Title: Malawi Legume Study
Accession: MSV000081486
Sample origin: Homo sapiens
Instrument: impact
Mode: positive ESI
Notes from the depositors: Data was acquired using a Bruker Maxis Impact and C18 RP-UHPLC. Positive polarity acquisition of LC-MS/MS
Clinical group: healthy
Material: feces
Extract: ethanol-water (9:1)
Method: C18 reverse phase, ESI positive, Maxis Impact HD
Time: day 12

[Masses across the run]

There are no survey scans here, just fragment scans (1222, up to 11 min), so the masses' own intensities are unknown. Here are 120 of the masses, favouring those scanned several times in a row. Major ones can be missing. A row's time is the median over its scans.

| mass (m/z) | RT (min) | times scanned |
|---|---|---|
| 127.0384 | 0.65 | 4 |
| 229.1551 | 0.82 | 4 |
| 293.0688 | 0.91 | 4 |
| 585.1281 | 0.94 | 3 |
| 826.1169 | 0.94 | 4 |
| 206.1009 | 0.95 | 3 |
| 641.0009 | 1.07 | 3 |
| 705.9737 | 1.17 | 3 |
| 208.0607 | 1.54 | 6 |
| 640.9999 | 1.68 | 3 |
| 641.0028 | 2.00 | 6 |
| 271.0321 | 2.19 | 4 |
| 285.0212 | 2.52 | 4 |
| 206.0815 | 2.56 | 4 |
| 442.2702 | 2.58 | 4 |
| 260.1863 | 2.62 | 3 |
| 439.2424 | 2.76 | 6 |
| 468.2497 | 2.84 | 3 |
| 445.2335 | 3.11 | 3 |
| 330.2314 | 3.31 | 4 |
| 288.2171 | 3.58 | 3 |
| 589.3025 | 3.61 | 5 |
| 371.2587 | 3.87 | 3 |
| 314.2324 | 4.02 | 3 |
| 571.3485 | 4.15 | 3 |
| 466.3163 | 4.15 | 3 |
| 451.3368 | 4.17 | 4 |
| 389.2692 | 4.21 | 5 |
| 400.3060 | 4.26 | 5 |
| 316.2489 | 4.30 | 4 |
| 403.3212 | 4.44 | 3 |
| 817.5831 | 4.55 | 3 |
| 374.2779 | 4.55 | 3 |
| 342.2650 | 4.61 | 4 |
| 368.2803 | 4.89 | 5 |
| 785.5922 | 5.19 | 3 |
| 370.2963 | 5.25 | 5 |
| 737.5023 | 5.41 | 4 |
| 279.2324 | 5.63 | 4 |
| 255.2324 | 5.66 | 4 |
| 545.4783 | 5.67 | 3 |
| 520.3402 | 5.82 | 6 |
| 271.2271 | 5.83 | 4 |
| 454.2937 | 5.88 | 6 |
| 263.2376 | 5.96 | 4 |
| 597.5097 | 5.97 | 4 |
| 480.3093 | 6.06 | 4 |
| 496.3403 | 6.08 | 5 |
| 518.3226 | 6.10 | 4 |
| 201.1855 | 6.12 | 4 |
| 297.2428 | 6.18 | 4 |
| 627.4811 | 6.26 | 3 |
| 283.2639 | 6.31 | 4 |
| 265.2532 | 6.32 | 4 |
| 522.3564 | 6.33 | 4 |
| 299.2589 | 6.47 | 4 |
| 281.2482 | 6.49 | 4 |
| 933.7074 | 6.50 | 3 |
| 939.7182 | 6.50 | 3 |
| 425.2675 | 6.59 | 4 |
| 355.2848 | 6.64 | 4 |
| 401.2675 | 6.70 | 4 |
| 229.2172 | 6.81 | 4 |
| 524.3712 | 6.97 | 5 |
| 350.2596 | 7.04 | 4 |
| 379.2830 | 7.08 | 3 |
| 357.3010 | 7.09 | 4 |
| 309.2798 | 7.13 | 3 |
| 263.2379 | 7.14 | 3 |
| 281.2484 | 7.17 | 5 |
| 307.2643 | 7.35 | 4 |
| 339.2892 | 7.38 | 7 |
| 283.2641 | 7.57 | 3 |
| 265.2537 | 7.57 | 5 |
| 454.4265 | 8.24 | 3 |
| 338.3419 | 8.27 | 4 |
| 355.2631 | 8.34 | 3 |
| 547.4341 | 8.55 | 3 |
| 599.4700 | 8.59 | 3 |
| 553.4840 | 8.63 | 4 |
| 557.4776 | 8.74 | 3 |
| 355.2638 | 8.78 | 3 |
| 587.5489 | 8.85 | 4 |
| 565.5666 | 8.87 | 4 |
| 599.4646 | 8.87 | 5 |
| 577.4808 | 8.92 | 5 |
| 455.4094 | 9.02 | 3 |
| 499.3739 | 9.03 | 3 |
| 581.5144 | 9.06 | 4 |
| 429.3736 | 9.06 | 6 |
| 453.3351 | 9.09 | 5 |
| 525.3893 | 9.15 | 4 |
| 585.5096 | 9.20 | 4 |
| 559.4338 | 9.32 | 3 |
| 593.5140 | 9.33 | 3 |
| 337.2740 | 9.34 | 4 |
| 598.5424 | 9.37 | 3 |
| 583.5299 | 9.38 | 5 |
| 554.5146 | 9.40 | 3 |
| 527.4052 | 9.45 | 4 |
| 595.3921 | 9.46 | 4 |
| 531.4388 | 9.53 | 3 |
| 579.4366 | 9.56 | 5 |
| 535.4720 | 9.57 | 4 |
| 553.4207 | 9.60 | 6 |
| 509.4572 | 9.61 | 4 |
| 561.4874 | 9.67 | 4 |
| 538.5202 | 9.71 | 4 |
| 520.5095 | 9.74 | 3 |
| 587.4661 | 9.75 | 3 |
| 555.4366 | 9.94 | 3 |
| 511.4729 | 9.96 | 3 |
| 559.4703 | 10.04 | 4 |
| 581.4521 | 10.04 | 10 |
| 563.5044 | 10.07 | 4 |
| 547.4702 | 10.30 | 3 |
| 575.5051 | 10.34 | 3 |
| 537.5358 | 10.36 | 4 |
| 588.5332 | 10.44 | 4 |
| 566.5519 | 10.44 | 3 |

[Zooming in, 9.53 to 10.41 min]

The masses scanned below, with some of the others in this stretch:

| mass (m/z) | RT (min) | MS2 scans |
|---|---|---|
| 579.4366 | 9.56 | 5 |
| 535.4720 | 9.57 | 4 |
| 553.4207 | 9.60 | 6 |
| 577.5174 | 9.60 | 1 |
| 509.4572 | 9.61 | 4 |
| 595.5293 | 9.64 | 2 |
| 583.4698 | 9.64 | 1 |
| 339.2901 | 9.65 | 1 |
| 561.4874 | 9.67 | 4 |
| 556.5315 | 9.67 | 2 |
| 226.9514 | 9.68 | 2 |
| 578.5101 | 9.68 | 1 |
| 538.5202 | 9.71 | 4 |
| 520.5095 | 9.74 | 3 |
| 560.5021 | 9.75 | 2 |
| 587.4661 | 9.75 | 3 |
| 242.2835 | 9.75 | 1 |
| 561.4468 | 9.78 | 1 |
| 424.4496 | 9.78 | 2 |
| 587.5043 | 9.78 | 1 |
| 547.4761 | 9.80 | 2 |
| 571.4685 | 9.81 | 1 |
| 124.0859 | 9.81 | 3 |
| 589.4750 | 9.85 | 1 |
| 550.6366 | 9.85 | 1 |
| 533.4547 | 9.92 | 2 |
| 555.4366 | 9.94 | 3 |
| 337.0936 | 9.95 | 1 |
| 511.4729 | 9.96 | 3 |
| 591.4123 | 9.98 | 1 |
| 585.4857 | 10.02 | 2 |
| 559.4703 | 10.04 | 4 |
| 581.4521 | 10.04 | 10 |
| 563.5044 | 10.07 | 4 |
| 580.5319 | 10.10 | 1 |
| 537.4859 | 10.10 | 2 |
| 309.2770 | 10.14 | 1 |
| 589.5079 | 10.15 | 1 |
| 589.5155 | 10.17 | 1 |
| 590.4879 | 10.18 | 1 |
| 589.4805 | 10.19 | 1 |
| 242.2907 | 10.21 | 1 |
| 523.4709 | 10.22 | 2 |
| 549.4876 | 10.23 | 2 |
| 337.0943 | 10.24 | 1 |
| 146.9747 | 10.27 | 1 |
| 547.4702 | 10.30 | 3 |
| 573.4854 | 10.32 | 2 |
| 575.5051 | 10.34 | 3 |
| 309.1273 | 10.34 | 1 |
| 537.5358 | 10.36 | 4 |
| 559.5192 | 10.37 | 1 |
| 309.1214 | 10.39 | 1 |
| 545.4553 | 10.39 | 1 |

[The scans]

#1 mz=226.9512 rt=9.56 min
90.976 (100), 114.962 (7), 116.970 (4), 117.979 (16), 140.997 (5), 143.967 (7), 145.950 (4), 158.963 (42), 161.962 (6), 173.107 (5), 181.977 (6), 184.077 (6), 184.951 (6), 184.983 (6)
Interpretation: Likely salt cluster ion. Confidence 0.80.

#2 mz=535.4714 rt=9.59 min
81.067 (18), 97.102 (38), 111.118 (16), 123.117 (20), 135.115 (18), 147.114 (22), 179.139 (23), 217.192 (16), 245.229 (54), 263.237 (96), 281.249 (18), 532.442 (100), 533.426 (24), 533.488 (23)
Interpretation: Best ion formula, uncertain: C34H63O4+. Much of the strong signal is not assigned to this ion.

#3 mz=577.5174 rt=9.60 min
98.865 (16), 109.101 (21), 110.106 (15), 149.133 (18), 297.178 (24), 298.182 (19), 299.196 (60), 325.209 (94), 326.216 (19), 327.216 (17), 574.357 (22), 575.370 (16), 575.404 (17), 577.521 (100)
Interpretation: Small ions: 149.133 C11H17+, 109.101 C8H13+. No confident formula. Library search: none.

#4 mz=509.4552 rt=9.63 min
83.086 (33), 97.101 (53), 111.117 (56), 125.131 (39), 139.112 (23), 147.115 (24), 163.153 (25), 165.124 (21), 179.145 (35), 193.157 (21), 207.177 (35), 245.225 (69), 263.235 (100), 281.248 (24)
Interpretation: Best ion formula, uncertain: C32H61O4+. A better scan would help confirm this.

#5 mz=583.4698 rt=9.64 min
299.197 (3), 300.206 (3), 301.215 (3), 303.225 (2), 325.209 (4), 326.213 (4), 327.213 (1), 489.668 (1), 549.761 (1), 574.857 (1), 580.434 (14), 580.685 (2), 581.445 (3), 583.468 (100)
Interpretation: Ion formula C36H64NaO4+; adduct and structure open. Another ion of the same compound would help confirm this.

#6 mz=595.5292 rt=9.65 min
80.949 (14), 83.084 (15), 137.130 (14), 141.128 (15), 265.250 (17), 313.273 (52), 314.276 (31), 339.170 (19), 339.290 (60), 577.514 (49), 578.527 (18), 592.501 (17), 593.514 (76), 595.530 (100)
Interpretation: Ion formula C37H71O5+; adduct and structure open.

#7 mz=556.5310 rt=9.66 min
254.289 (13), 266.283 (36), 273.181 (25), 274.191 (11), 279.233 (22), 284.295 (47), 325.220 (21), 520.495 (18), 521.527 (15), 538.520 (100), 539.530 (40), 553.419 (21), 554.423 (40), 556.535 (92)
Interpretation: Precursor loses H2O to 538.520. Formula candidates: C34H70NO4+, score 0.95. If right, neutral C34H69NO4, [M+H]+. If C34H70NO4+: fragments: 538.520 C34H68NO3+, 284.295 C18H38NO+, 266.283 C18H36N+. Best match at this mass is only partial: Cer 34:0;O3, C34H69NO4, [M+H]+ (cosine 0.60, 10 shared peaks).

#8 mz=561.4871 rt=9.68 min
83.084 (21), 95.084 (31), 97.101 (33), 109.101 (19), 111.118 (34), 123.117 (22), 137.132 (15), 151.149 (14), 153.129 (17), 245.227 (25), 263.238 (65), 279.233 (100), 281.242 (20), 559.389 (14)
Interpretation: Ion formula C34H66NaO4+; adduct and structure open. Another ion of the same compound would help confirm this. Confidence 0.97.
Fragment ions: 97.101 C7H13+ | 109.101 C8H13+ | 111.118 C8H15+ | 123.117 C9H15+ | 137.132 C10H17+ | 245.227 C18H29+ | 263.238 C18H31O+ | 279.233 C18H31O2+

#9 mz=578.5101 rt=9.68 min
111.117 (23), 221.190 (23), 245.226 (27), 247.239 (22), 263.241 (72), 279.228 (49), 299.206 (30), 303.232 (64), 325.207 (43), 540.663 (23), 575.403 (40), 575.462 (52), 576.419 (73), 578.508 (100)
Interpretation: Best ion formula, uncertain: C34H69NNaO4+. Another ion of the same compound would help confirm this.

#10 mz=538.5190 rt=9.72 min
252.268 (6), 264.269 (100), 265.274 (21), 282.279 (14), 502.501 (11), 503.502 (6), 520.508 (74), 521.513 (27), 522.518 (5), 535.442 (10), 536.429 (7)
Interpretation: [M+H]+ of Cer 18:1;O2/16:0, C34H67NO3 (rule-based lipid annotation).
Fragment ions: 252.268 C17H34N+ | 264.269 C18H34N+ | 282.279 C18H36NO+ | 520.508 C34H66NO2+ loss of H2O

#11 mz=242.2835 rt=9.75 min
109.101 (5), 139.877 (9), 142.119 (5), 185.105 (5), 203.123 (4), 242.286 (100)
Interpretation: Best ion formula, uncertain: C16H36N+. A better scan would help confirm this.

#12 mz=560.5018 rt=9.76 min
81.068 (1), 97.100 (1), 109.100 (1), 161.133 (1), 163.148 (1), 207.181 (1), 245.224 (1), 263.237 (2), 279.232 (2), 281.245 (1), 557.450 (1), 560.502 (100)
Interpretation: Appears at about the same time as scan 10, and the two masses fit one molecule, C34H67NO3, as [M+H]+ there and [M+Na]+ here. Without that clue: Best ion formula, uncertain: C36H66NO3+. A better scan would help confirm this.

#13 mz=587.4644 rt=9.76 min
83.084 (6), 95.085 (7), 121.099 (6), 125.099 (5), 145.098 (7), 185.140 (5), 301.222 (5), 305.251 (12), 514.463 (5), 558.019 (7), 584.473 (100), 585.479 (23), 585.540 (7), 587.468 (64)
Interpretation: Best ion formula, uncertain: C37H63O5+. A better scan would help confirm this. Much of the strong signal is not assigned to this ion.

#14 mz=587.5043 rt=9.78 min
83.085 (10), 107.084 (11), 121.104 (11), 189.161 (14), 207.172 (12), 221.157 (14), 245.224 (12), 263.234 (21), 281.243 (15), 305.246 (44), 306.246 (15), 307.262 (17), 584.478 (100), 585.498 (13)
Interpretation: Best ion formula, uncertain: C38H67O4+.

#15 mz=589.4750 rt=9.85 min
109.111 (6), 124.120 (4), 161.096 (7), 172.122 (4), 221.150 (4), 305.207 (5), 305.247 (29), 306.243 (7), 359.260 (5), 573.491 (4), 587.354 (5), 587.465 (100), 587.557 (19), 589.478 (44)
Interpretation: Best ion formula, uncertain: C37H63O5+. What was isolated is the M+2 isotope of that ion. Confidence 0.52.

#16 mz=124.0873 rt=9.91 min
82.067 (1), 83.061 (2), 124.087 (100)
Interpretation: Ion formula C6H10N3+; adduct and structure open. A better scan would help confirm this. Confidence 0.98.
Fragment ions: 83.061 C4H7N2+ loss of C2H3N | 124.087 C6H10N3+ precursor

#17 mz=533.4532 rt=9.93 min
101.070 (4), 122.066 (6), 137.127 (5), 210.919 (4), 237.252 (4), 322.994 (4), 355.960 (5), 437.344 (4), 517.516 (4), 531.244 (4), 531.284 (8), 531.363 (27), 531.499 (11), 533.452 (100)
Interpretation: Best ion formula, uncertain: C32H62NaO4+. Another ion of the same compound would help confirm this.

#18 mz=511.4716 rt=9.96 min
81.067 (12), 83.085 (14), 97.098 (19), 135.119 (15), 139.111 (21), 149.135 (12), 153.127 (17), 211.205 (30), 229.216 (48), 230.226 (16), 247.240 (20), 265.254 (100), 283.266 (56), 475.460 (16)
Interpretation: Best ion formula, uncertain: C32H63O4+. Confidence 0.85.
Fragment ions: 83.085 C6H11+ | 139.111 C9H15O+ | 153.127 C10H17O+ | 211.205 C14H27O+ | 229.216 C14H29O2+ | 265.254 C18H33O+

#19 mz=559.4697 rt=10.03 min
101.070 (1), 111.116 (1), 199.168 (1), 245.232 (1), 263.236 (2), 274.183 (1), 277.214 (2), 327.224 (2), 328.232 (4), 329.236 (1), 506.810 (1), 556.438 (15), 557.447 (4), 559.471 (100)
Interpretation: Best ion formula, uncertain: C36H63O4+. A better scan would help confirm this.

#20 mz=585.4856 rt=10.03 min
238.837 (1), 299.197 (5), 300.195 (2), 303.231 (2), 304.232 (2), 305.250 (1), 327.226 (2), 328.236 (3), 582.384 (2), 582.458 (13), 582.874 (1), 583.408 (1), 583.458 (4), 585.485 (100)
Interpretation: Best ion formula, uncertain: C36H66NaO4+. Another ion of the same compound would help confirm this.

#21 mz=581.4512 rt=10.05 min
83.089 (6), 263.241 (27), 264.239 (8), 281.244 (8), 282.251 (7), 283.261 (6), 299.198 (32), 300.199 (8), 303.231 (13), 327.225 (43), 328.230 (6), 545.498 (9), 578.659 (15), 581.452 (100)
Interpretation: No confident formula. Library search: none.

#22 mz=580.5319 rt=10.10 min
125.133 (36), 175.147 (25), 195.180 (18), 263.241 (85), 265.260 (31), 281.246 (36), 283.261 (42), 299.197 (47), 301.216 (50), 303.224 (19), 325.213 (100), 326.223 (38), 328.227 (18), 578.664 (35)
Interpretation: Best ion formula, uncertain: C36H70NO4+. Much of the strong signal is not assigned to this ion.

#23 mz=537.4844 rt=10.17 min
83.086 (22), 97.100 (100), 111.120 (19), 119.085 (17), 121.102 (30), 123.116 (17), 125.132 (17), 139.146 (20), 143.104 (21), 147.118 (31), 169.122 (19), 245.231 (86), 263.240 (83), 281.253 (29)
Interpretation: Small ions: 125.132 C9H17+, 123.116 C9H15+, 119.085 C9H11+, 97.100 C7H13+, 83.086 C6H11+. No confident formula. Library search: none.

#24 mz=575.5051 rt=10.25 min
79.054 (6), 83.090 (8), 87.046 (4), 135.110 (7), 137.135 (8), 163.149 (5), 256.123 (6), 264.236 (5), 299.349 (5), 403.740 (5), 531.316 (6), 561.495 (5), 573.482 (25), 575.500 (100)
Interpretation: Small ions: 79.054 C6H7+. No confident formula. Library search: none.

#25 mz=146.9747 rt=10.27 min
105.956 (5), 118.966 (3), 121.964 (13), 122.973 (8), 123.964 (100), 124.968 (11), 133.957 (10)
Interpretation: Likely inorganic or metal-containing ion. Confidence 0.80.

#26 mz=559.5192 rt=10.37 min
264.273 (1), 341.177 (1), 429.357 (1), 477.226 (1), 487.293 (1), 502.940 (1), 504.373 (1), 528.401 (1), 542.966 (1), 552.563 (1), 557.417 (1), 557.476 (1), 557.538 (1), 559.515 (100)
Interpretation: Ion formula C34H68N2NaO2+; adduct and structure open. Another ion of the same compound would help confirm this.

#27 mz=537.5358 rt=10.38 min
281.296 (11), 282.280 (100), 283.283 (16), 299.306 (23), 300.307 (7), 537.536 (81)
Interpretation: Tentatively N-[2-(hexadecanoylamino)ethyl]hexadecanamide, CCCCCCCCCCCCCCCC(=O)NCCNC(=O)CCCCCCCCCCCCCCC or a related isomer (C34H68N2O2, [M+H]+). A better scan would help confirm this. Confidence 0.59.
Fragment ions: 281.296 C18H37N2+ | 282.280 C18H36NO+ | 299.306 C18H39N2O+ | 537.536 C34H69N2O2+ precursor

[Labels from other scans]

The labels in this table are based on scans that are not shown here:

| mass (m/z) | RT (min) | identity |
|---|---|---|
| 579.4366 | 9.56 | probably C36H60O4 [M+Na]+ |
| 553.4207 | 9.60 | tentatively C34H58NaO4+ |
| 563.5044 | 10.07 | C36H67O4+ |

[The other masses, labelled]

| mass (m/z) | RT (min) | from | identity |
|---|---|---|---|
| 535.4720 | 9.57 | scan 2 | tentatively C34H63O4+ (the spectrum may be mixed) |
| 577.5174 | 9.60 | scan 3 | not assigned |
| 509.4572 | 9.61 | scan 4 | tentatively C32H61O4+ |
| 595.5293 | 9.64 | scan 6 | probably C37H71O5+ |
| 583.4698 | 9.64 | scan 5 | probably C36H64NaO4+ |
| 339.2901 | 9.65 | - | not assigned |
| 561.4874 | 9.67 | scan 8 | probably C34H66NaO4+ |
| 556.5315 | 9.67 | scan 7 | not assigned |
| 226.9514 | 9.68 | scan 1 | probably a salt cluster ion |
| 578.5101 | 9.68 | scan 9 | tentatively C34H69NNaO4+ |
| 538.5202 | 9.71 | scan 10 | Cer 18:1;O2/16:0, C34H67NO3 [M+H]+ |
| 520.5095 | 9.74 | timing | probably [M+H-H2O]+ of the molecule that gives 538.5202 (Cer 18:1;O2/16:0) |
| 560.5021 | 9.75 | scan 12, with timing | tentatively C36H66NO3+, though it may just be [M+Na]+ of the molecule that gives 538.5202 (Cer 18:1;O2/16:0) |
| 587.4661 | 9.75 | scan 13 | tentatively C37H63O5+ (the spectrum may be mixed) |
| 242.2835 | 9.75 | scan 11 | tentatively C16H36N+ |
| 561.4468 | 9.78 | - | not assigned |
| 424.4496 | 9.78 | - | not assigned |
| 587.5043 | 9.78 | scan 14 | tentatively C38H67O4+ |
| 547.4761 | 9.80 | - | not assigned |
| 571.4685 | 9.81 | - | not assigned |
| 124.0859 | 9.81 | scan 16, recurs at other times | probably C6H10N3+ (perhaps background, or a peak's tail) |
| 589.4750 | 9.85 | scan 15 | perhaps an isotope peak of C37H63O5+ |
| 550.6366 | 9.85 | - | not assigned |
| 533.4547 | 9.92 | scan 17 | tentatively C32H62NaO4+ |
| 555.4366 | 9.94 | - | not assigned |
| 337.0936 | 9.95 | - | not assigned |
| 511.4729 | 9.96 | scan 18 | tentatively C32H63O4+ |
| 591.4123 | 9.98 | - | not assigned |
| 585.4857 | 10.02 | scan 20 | tentatively C36H66NaO4+ |
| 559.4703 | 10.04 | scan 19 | tentatively C36H63O4+ |
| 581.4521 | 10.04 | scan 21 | not assigned |
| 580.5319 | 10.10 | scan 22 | tentatively C36H70NO4+ (the spectrum may be mixed) |
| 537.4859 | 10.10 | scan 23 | not assigned |
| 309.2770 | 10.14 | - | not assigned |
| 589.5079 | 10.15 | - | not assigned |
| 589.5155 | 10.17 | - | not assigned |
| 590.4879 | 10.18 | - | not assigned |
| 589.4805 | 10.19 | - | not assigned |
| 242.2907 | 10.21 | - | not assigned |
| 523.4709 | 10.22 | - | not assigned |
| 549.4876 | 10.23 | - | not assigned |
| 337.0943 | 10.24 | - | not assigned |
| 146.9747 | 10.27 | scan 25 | probably an inorganic or metal-containing ion |
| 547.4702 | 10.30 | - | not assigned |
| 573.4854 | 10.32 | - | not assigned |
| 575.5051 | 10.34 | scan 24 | not assigned |
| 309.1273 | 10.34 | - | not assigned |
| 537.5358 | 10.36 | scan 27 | tentatively N-[2-(hexadecanoylamino)ethyl]hexadecanamide or an isomer, C34H68N2O2 [M+H]+, usually a lab contaminant |
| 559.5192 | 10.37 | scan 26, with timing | probably [M+Na]+ of the molecule that gives 537.5358 (tentatively N-[2-(hexadecanoylamino)ethyl]hexadecanamide or an isomer), usually a lab contaminant |
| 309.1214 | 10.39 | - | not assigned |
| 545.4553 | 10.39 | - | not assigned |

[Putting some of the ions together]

- At 9.71 min, 2 masses probably come from one molecule, Cer 18:1;O2/16:0 (C34H67NO3): 538.5202 [M+H]+ and 520.5095 [M+H-H2O]+.
- At 10.36 min, 2 masses probably come from one molecule, tentatively N-[2-(hexadecanoylamino)ethyl]hexadecanamide or an isomer (C34H68N2O2), usually a lab contaminant: 537.5358 [M+H]+ and 559.5192 [M+Na]+.